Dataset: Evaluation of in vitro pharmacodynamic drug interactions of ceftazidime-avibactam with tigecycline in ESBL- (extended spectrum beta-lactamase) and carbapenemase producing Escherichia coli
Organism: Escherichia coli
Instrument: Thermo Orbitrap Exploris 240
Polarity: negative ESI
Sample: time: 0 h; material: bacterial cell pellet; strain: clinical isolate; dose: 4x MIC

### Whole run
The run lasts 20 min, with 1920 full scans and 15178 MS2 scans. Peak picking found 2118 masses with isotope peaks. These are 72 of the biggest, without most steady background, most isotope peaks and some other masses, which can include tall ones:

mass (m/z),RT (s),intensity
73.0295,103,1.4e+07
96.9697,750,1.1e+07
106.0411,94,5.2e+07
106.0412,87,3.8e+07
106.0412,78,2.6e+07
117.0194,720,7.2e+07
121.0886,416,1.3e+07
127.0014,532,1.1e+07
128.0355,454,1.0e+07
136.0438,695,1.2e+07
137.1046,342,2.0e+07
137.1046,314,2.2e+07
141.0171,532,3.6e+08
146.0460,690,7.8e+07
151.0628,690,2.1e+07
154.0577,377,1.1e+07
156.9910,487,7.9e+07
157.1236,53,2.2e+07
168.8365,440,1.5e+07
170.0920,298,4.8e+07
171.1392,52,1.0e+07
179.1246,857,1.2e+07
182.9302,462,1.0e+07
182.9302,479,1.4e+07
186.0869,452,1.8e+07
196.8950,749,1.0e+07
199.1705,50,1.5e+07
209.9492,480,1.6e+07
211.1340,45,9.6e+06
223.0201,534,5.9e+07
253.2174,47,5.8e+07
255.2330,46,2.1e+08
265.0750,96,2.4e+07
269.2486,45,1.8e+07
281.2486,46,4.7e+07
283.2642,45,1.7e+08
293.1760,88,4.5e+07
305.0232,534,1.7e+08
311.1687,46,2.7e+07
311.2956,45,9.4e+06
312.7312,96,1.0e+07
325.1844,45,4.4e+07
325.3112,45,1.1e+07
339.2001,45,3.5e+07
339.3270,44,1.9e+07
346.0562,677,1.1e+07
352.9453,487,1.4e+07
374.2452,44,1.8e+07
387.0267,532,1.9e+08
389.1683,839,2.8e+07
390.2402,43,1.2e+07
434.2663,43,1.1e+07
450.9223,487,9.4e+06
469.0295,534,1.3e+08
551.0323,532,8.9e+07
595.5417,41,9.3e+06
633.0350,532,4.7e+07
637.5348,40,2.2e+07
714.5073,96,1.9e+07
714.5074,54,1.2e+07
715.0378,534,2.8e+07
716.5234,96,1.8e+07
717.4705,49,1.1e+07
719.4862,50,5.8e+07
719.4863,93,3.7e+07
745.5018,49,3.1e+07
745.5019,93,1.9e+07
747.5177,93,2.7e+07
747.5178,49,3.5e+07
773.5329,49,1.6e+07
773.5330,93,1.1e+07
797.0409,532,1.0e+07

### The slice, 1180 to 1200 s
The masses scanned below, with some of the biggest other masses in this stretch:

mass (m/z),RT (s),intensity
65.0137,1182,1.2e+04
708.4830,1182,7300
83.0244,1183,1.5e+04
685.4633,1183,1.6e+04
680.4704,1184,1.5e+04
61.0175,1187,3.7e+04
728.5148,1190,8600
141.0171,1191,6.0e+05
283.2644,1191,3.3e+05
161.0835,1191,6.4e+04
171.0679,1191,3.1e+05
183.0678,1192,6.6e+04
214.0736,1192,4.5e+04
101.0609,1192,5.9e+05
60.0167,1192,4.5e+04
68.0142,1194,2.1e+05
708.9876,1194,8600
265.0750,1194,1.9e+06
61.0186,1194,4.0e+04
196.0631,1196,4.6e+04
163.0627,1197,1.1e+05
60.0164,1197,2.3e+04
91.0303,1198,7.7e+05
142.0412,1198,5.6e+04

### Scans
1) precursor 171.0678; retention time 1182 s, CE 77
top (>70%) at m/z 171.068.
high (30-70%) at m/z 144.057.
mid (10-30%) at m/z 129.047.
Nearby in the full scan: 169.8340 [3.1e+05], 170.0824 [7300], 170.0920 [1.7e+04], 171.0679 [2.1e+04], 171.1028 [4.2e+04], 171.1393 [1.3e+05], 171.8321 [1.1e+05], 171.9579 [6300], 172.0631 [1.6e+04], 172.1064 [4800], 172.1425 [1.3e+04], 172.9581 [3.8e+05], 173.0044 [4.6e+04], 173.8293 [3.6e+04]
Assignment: Likely formula C9H8N4 ([M-H]-, ion C9H7N4-). This scan alone may not settle the call. (p = 0.84) The spectrum may be mixed.
Peaks: 171.068 precursor; 144.057 C8H6N3-

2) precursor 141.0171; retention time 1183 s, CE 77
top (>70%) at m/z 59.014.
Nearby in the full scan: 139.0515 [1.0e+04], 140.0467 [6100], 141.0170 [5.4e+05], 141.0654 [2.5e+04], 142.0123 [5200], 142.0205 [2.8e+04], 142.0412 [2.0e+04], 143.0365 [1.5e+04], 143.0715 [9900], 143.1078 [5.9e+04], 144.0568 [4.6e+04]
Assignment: Best ion formula, uncertain: C4H6NaO4-. Another ion of the same compound would help confirm this. (p = 0.82).
Peaks: 59.014 C2H3O2-

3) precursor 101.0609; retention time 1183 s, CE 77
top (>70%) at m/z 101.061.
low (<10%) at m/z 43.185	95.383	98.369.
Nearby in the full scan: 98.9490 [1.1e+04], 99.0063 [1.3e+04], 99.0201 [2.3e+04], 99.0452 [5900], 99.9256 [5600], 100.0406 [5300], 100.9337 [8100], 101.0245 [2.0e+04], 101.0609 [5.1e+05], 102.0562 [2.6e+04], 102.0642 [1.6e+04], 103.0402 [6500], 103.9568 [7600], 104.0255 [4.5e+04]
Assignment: Best ion formula, uncertain: C5H9O2-. This scan alone may not settle the call.

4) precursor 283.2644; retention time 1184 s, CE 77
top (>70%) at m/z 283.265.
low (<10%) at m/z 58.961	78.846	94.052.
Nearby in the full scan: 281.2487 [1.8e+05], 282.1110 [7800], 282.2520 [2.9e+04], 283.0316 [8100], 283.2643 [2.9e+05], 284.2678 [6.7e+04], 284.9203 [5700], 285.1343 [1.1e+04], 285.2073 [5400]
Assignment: Composition C18H35O2-; not identified further. This scan alone may not settle the call.

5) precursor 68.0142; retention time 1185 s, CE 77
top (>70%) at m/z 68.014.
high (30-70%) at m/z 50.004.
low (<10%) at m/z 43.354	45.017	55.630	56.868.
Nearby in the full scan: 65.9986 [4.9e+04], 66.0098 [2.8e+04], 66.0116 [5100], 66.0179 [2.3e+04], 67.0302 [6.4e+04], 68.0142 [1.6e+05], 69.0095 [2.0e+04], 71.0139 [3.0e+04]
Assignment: Likely formula C3H3NO ([M-H]-, ion C3H2NO-). (p = 0.89).
Peaks: 68.014 precursor; 50.004 C3N-

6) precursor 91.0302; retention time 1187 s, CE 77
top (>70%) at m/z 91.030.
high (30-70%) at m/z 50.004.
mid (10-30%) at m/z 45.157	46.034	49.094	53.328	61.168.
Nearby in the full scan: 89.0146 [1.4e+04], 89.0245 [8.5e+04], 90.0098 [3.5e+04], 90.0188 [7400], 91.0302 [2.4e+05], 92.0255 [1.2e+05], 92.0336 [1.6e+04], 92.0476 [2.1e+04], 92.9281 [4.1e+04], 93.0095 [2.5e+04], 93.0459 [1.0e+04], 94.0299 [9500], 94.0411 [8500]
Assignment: Composition C5H3N2-; not identified further. This scan alone may not settle the call.

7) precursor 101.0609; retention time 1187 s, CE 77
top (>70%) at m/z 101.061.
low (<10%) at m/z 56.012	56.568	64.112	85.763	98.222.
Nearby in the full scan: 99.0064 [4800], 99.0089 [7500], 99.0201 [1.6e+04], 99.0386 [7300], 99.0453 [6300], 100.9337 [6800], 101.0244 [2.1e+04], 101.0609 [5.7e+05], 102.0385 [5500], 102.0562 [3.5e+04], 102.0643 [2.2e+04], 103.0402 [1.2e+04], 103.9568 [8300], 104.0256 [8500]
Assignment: Composition C5H9O2-; not identified further. This scan alone may not settle the call.

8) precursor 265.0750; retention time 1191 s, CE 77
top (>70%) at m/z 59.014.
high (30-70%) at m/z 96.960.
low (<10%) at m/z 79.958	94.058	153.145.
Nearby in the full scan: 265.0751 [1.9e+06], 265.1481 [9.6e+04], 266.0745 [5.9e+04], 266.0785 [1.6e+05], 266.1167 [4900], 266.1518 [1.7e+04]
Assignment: Composition C10H17O6S-; not identified further. This scan alone may not settle the call. (p = 0.93).
Peaks: 96.960 HO4S-; 59.014 C2H3O2-

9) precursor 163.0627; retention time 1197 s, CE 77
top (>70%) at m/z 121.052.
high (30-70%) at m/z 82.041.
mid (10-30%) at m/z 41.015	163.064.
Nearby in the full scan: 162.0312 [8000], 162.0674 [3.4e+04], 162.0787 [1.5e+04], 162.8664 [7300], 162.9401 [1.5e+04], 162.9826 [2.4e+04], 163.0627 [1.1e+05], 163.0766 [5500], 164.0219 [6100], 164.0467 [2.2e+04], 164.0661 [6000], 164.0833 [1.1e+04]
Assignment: Likely formula C7H8N4O ([M-H]-, ion C7H7N4O-). (p = 0.97).
Ranked candidates for C7H8N4O [M-H]-: 2,5-dimethyl-1H-[1,2,4]triazolo[1,5-a]pyrimidin-7-one, Cc1cc(=O)n2[nH]c(C)nc2n1: 12%; 2-amino-5-methyl-6H-pyrazolo[1,5-a]pyrimidin-7-one, CC1=Nc2cc(N)nn2C(=O)C1: 4%; something else: 84%
Peaks: 163.064 precursor; 121.052 C5H5N4-; 82.041 C3H4N3-

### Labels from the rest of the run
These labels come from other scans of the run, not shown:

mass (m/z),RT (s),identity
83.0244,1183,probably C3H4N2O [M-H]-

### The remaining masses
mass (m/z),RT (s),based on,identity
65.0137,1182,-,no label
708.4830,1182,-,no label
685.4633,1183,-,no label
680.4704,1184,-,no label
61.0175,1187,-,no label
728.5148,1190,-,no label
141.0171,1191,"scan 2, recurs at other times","tentatively C4H6NaO4- (perhaps background, or a peak's tail)"
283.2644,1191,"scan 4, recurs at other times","probably C18H35O2- (perhaps background, or a peak's tail)"
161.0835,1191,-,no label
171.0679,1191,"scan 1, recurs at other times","probably C9H8N4 [M-H]- (the spectrum may be mixed) (perhaps background, or a peak's tail)"
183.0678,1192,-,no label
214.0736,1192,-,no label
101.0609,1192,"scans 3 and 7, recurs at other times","tentatively C5H9O2- (perhaps background, or a peak's tail)"
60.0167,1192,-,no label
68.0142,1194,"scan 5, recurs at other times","probably C3H3NO [M-H]- (perhaps background, or a peak's tail)"
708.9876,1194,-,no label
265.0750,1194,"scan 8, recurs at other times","probably C10H17O6S- (perhaps background, or a peak's tail)"
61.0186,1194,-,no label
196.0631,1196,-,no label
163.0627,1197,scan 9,probably C7H8N4O [M-H]-
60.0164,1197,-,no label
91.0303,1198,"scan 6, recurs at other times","probably C5H3N2- (perhaps background, or a peak's tail)"
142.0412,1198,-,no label